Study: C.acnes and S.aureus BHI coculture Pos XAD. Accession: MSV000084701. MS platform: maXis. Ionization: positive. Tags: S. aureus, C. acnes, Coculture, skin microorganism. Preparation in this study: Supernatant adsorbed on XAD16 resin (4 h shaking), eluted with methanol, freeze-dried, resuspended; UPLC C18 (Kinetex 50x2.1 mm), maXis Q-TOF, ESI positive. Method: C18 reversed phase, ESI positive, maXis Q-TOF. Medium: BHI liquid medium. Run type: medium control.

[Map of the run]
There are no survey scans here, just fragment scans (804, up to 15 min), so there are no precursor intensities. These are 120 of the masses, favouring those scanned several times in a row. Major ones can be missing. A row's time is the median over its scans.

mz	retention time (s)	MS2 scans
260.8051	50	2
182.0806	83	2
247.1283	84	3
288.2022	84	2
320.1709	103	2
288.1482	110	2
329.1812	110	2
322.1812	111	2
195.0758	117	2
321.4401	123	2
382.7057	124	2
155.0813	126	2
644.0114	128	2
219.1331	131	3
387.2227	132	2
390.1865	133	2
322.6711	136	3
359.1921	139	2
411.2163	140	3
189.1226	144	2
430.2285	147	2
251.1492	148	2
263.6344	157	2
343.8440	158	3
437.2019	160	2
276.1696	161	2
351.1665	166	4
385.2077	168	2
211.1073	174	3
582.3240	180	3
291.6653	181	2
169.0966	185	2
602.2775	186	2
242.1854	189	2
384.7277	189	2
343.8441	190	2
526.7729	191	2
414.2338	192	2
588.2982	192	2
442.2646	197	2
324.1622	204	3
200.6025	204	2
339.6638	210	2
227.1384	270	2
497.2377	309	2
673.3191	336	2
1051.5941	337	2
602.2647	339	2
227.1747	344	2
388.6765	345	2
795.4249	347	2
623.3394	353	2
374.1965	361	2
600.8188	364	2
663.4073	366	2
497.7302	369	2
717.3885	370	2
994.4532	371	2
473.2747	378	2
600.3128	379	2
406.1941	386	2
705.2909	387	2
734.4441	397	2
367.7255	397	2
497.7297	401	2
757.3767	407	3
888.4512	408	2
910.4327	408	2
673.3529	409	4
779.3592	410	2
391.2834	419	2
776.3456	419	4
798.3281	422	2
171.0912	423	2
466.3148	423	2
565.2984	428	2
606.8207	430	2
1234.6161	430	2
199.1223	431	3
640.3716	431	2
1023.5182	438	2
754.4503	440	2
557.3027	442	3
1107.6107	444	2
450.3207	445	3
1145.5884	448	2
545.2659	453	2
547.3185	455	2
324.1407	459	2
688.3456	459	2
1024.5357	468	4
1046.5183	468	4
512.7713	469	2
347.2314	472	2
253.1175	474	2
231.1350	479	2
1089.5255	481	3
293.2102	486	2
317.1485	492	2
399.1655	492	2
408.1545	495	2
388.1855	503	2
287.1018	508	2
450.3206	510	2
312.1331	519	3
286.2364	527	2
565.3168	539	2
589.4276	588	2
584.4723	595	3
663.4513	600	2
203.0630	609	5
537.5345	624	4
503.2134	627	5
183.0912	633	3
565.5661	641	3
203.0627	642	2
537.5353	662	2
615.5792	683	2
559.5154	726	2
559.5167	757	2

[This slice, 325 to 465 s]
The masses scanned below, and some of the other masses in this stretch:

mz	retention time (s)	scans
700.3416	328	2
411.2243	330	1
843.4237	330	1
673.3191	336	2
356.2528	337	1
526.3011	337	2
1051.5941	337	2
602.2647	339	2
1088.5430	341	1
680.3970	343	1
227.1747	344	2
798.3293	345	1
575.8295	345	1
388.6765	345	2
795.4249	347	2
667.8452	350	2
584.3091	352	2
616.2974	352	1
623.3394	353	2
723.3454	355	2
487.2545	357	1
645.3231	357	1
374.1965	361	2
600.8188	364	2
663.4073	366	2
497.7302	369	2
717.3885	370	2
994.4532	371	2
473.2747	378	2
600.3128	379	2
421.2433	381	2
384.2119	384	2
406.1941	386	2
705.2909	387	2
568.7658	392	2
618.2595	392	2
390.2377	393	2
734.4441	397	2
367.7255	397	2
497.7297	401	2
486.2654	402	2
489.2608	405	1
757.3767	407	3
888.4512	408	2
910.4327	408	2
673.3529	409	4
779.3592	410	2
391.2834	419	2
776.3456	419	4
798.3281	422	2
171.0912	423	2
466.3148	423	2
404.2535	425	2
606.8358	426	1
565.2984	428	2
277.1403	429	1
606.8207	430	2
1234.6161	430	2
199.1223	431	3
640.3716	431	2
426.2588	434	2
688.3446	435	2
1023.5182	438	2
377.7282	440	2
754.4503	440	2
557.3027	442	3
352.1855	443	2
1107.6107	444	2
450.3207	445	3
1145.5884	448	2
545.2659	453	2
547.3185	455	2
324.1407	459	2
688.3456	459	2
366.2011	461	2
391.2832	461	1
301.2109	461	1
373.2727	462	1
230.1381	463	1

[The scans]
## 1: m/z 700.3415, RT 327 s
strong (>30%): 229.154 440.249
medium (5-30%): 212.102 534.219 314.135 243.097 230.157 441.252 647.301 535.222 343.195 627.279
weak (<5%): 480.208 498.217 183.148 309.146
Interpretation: No confident match or formula.

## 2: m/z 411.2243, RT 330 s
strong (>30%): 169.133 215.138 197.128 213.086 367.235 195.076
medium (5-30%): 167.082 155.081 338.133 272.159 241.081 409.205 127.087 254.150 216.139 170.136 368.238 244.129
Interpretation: Precursor loses CO2 to 367.235. By mass alone: 127.087 C6H11N2O+.

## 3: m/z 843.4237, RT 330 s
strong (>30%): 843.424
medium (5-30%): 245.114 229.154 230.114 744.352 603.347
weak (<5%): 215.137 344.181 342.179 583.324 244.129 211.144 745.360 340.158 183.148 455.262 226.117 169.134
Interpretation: Likely formula C38H60N8O12 ([M+Na]+, ion C38H60N8NaO12+). This ion alone may not settle the call. Confidence 0.84.
Annotated peaks:
- 169.134: C9H17N2O+
- 183.148: C10H19N2O+
- 226.117: C10H16N3O3+
- 843.424: precursor

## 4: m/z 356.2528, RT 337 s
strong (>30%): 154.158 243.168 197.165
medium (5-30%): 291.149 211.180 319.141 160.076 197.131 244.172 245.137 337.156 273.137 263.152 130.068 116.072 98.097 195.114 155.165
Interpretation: By mass alone: 154.158 C10H20N+, 98.097 C6H12N+. Candidate ion formulas, none certain: C18H34N3O4+, score 0.27.

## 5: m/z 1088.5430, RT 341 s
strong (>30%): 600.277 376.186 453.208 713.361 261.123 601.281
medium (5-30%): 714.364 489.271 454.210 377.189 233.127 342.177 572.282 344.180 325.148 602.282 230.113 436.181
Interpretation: Tentative composition C53H74N11O14+. Confidence 0.52.
Annotated peaks:
- 233.127: C13H17N2O2+
- 261.123: C14H17N2O3+

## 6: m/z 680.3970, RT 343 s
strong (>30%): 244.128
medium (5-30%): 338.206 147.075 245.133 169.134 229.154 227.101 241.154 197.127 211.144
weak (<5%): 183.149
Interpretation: Likely formula C32H53N7O9 ([M+H]+, ion C32H54N7O9+). Confidence 0.81.
Annotated peaks:
- 147.075: C5H11N2O3+
- 169.134: C9H17N2O+
- 183.149: C10H19N2O+
- 197.127: C10H17N2O2+
- 211.144: C11H19N2O2+
- 229.154: C11H21N2O3+
- 241.154: C12H21N2O3+

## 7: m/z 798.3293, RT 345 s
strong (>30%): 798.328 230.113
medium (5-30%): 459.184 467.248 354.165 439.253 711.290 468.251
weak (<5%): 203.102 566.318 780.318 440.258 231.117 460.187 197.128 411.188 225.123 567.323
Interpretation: Likely formula C35H49N7O13 ([M+Na]+, ion C35H49N7NaO13+). This ion alone may not settle the call. Confidence 0.77.
Annotated peaks:
- 711.290: C32H44N6NaO11+ (loss of C3H5NO2)
- 780.318: C35H47N7NaO12+ (loss of H2O)
- 798.328: precursor

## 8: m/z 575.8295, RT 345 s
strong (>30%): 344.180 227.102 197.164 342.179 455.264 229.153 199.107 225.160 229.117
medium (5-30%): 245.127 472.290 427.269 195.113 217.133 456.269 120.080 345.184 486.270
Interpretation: By mass alone: 120.080 C8H10N+.

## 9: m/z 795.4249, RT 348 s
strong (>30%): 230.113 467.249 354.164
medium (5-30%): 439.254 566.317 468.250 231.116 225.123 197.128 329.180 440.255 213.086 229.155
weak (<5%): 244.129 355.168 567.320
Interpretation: Likely formula C36H58N8O12 ([M+H]+, ion C36H59N8O12+). Confidence 0.78.
Annotated peaks:
- 197.128: C10H17N2O2+
- 213.086: C9H13N2O4+
- 225.123: C11H17N2O3+
- 229.155: C11H21N2O3+
- 440.255: C25H34N3O4+
Possible structures for C36H58N8O12 [M+H]+ (probability):
- CCC(C)C(NC(=O)C(CCC(=O)O)NC(=O)C(CC(C)C)NC(=O)C1CCC(=O)N1)C(=O)NC(C(=O)N1CCCC1C(=O)NC(CC(N)=O)C(=O)O)C(C)C (in silico): 0.08
- CCC(C)C(NC(=O)C1CCC(=O)N1)C(=O)NC(CCC(=O)O)C(=O)NC(C(=O)NC(C(=O)N1CCCC1C(=O)NC(CC(N)=O)C(=O)O)C(C)C)C(C)CC (in silico): 0.03
- not listed: 0.89

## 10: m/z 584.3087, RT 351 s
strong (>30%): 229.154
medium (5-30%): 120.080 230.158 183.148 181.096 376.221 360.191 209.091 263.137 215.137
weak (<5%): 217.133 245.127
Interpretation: Likely formula C30H41N5O7 ([M+H]+, ion C30H42N5O7+). Confidence 0.90. Class: Polypeptides.
Annotated peaks:
- 120.080: C8H10N+
- 181.096: C9H13N2O2+
- 183.148: C10H19N2O+
- 209.091: C10H13N2O3+
- 217.133: C13H17N2O+
- 229.154: C11H21N2O3+
- 245.127: C14H17N2O2+
- 263.137: C14H19N2O3+
- 360.191: C19H26N3O4+
- 376.221: C20H30N3O4+

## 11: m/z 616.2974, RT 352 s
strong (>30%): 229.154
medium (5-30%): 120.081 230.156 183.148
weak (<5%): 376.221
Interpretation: Likely formula C30H41N5O9 ([M+H]+, ion C30H42N5O9+). Confidence 0.82.
Annotated peaks:
- 120.081: C8H10N+
- 183.148: C10H19N2O+
- 229.154: C11H21N2O3+
- 376.221: C20H30N3O4+
Possible structures for C30H41N5O9 [M+H]+ (probability):
- CCC(C)C(NC(=O)C1CCCN1C(=O)C(Cc1ccccc1)NC(=O)C(CCC(=O)O)NC(=O)C1CCC(=O)N1)C(=O)O (in silico): 0.07
- CC(C)CC(NC(=O)C1CCCN1C(=O)C(Cc1ccccc1)NC(=O)C(CCC(=O)O)NC(=O)C1CCC(=O)N1)C(=O)O (in silico): 0.04
- not listed: 0.89

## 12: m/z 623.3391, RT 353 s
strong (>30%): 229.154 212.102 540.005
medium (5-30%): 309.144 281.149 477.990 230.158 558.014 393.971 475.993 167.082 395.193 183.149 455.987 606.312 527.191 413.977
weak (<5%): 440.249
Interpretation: Tentative composition C29H47N6O9+. Confidence 0.65.
Annotated peaks:
- 167.082: C8H11N2O2+
- 183.149: C10H19N2O+
- 212.102: C9H14N3O3+
- 229.154: C11H21N2O3+
- 440.249: C20H34N5O6+ (loss of C9H13NO3)
- 606.312: C29H44N5O9+ (loss of NH3)

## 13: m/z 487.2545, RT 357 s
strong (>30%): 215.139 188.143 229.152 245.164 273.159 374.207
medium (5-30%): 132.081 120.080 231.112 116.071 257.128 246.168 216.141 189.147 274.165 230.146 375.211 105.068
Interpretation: Likely formula C25H34N4O6 ([M+H]+, ion C25H35N4O6+). Confidence 0.75.
Annotated peaks:
- 120.080: C8H10N+
- 132.081: C9H10N+
- 188.143: C13H18N+
- 215.139: C10H19N2O3+
- 231.112: C13H15N2O2+
- 245.164: C15H21N2O+
- 257.128: C15H17N2O2+
- 273.159: C16H21N2O2+
- 374.207: C20H28N3O4+ (loss of C5H7NO2)

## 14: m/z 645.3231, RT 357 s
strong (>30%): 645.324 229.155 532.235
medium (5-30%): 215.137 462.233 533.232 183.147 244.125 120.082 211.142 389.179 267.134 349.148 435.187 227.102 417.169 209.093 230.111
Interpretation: Likely formula C29H46N6O9 ([M+Na]+, ion C29H46N6NaO9+). A better scan would help confirm this. Confidence 0.76.
Annotated peaks:
- 183.147: C8H20N2NaO+
- 209.093: C13H14NaO+
- 211.142: C11H19N2O2+
- 230.111: C7H17N3NaO4+
- 645.324: precursor

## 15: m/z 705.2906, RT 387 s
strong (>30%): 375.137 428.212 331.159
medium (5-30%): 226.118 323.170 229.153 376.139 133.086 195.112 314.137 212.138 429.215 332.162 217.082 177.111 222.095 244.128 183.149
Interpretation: By mass alone: 133.086 C6H13O3+. Candidate ion formulas, none certain: C40H41N4O8+, score 0.14.

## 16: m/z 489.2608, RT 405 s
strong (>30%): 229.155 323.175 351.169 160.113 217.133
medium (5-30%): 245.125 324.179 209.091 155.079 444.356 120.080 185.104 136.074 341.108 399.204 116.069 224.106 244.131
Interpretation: By mass alone: 120.080 C8H10N+.

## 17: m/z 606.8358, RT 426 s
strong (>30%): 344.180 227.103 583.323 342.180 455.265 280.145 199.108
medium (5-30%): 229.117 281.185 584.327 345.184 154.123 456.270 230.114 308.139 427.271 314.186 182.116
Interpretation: By mass alone: 154.123 C9H16NO+.

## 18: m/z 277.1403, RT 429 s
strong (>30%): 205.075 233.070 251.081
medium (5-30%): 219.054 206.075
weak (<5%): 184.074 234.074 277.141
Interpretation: Tentative composition C14H22NaO4+. This ion alone may not settle the call. Some main peaks are unassigned, so the spectrum may be mixed.

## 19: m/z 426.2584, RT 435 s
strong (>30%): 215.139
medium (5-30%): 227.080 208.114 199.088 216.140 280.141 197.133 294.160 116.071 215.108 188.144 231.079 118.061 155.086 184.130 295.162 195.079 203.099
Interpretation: Tentative composition C21H36N3O6+. A better scan would help confirm this. Confidence 0.69.
Annotated peaks:
- 116.071: C5H10NO2+
- 118.061: C3H8N3O2+
- 188.144: C13H18N+
- 195.079: C14H11O+
- 215.139: C10H19N2O3+
- 227.080: C13H11N2O2+
- 280.141: C14H20N2O4+•
- 295.162: C15H23N2O4+ (loss of C6H13NO2)

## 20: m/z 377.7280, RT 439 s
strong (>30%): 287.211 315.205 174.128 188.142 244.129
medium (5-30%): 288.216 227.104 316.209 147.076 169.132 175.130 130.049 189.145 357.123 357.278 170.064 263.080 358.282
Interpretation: By mass alone: 174.128 C12H16N+, 147.076 C5H11N2O3+, 130.049 C5H8NO3+.

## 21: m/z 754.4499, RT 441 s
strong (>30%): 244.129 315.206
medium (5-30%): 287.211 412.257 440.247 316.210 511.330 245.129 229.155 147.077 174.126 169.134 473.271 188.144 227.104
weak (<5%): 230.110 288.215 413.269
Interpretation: By mass alone: 174.126 C12H16N+, 169.134 C9H17N2O+.

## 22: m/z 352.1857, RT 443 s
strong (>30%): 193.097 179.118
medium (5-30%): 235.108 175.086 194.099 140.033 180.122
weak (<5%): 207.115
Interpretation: Tentative composition C17H26N3O5+. Confidence 0.79.
Annotated peaks:
- 140.033: C6H6NO3+
- 175.086: C10H11N2O+ (loss of C7H15NO4)
- 179.118: C10H15N2O+ (loss of C7H11NO4)
- 193.097: C10H13N2O2+ (loss of C7H13NO3)
- 207.115: C16H15+
- 235.108: C12H15N2O3+ (loss of C5H11NO2)

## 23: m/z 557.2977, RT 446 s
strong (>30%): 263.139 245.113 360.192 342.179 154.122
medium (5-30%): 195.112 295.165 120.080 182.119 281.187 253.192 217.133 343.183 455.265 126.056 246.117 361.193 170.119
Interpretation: Likely formula C29H40N4O7 ([M+H]+, ion C29H41N4O7+). Confidence 0.89. Class: Polypeptides.
Annotated peaks:
- 120.080: C8H10N+
- 154.122: C9H16NO+
- 195.112: C10H15N2O2+
- 217.133: C13H17N2O+
- 245.113: C10H17N2O5+
- 263.139: C14H19N2O3+
- 295.165: C15H23N2O4+
- 342.179: C19H24N3O3+
- 360.192: C19H26N3O4+ (loss of C10H15NO3)
- 455.265: C25H35N4O4+ (loss of C4H6O3)

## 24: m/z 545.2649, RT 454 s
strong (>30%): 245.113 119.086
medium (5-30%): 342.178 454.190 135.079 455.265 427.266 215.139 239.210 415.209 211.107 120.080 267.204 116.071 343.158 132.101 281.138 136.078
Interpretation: By mass alone: 120.080 C8H10N+, 119.086 C9H11+, 116.071 C5H10NO2+.

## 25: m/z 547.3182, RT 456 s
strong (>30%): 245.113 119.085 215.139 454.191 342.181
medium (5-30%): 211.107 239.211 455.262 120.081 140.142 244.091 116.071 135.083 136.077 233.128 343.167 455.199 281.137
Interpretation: By mass alone: 120.081 C8H10N+, 119.085 C9H11+, 116.071 C5H10NO2+. Candidate ion formulas, none certain: C30H47N2O5S+, score 0.10.

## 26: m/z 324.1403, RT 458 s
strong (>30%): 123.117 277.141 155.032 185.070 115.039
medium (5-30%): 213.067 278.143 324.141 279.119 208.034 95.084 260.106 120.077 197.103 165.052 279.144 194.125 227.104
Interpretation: Likely formula C14H23NO6 ([M+Na]+, ion C14H23NNaO6+).

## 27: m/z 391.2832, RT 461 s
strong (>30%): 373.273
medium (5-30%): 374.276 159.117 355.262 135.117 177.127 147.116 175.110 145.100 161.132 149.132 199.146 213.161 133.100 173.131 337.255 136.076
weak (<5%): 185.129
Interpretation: C24H38O4, [M+H]+: CC(CCC(=O)O)C1CCC2C3CC(=O)C4CC(O)CCC4(C)C3CCC12C or an isomer (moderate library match). (Lipids and lipid-like molecules / Steroids and steroid derivatives).
Annotated peaks:
- 133.100: C10H13+
- 135.117: C10H15+
- 145.100: C11H13+
- 147.116: C11H15+
- 149.132: C11H17+
- 159.117: C12H15+
- 161.132: C12H17+
- 173.131: C13H17+
- 175.110: C12H15O+
- 177.127: C12H17O+
- 373.273: C24H37O3+ (loss of H2O)

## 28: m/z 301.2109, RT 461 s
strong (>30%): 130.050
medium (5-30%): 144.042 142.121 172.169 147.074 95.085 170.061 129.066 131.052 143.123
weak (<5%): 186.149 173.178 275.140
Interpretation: Likely formula C15H28N2O4 ([M+H]+, ion C15H29N2O4+). A better scan would help confirm this. Confidence 0.88.
Annotated peaks:
- 95.085: C7H11+
- 129.066: C5H9N2O2+ (loss of C10H20O2)
- 130.050: C5H8NO3+ (loss of C10H21NO)
- 172.169: C10H22NO+ (loss of C5H7NO3)
- 186.149: C10H20NO2+ (loss of C5H9NO2)
Possible structures for C15H28N2O4 [M+H]+ (probability):
- Gln-C10:0, CCCCCCCCCC(=O)NC(CCC(N)=O)C(=O)O: 0.39
- not listed: 0.61

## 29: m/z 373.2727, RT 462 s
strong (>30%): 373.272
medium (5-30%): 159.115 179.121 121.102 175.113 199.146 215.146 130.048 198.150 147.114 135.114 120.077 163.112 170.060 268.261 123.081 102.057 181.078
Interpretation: Tentative composition C24H37O3+. This ion alone may not settle the call.

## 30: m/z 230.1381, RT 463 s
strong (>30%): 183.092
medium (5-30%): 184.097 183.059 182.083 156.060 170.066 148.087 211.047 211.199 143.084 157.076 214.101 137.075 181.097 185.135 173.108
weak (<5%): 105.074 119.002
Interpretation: Tentative composition C11H20NO4+. A better scan would help confirm this. Some main peaks are unassigned, so the spectrum may be mixed.

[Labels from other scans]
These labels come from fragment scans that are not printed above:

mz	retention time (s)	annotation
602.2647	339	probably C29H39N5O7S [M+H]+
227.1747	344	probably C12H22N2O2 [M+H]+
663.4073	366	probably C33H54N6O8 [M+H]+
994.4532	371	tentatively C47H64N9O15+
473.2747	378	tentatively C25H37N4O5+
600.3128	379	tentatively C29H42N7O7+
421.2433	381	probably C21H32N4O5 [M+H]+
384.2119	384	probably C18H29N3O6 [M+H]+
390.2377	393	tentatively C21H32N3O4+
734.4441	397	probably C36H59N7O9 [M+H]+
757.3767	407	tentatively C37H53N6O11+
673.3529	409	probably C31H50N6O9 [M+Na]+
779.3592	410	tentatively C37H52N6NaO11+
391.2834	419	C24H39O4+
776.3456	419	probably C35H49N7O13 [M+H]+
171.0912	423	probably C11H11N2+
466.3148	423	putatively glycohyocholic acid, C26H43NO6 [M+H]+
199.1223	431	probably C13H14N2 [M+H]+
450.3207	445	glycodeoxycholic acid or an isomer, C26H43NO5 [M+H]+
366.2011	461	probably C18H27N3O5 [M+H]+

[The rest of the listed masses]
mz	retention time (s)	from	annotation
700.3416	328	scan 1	unlabelled
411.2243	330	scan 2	unlabelled
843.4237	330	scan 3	probably C38H60N8O12 [M+Na]+
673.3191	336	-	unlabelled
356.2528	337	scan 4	unlabelled
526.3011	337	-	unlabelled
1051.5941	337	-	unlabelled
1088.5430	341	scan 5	tentatively C53H74N11O14+
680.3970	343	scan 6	probably C32H53N7O9 [M+H]+
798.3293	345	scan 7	probably C35H49N7O13 [M+Na]+
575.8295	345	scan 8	unlabelled
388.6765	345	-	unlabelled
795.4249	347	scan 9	probably C36H58N8O12 [M+H]+
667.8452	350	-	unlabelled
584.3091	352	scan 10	probably C30H41N5O7 [M+H]+
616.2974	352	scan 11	probably C30H41N5O9 [M+H]+
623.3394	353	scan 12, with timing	probably [M+H]+ of the molecule that gives 645.3231 (C29H46N6O9)
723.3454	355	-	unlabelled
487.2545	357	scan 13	probably C25H34N4O6 [M+H]+
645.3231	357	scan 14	probably C29H46N6O9 [M+Na]+
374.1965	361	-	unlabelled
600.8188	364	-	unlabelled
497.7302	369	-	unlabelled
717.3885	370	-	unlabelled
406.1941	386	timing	probably [M+Na]+ of the molecule that gives 384.2119 (C18H29N3O6)
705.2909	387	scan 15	unlabelled
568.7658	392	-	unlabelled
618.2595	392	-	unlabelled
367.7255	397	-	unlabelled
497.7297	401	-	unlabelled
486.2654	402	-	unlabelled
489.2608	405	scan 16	unlabelled
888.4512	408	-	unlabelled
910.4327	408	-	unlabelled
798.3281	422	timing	probably [M+Na]+ of the molecule that gives 776.3456 (C35H49N7O13)
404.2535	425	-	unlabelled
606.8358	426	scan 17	unlabelled
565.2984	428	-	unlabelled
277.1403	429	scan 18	tentatively C14H22NaO4+ (the spectrum may be mixed)
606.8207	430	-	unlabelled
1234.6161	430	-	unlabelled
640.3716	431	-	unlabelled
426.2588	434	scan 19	tentatively C21H36N3O6+
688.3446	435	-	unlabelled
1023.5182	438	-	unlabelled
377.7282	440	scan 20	unlabelled
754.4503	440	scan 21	unlabelled
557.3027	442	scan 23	probably C29H40N4O7 [M+H]+
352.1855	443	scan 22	tentatively C17H26N3O5+
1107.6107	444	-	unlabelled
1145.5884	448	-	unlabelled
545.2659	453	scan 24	unlabelled
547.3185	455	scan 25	unlabelled
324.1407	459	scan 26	probably C14H23NO6 [M+Na]+
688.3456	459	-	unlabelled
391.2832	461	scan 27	tentatively CC(CCC(=O)O)C1CCC2C3CC(=O)C4CC(O)CCC4(C)C3CCC12C or an isomer, C24H38O4 [M+H]+
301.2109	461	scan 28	probably C15H28N2O4 [M+H]+
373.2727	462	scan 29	tentatively C24H37O3+
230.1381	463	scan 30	tentatively C11H20NO4+ (the spectrum may be mixed)

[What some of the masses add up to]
- At 357 s, 2 masses probably come from one molecule, C29H46N6O9: 645.3231 [M+Na]+ and 623.3394 [M+H]+.
- At 384 s, 2 masses probably come from one molecule, C18H29N3O6: 384.2119 [M+H]+ and 406.1941 [M+Na]+.
- At 419 s, 2 masses probably come from one molecule, C35H49N7O13: 776.3456 [M+H]+ and 798.3281 [M+Na]+.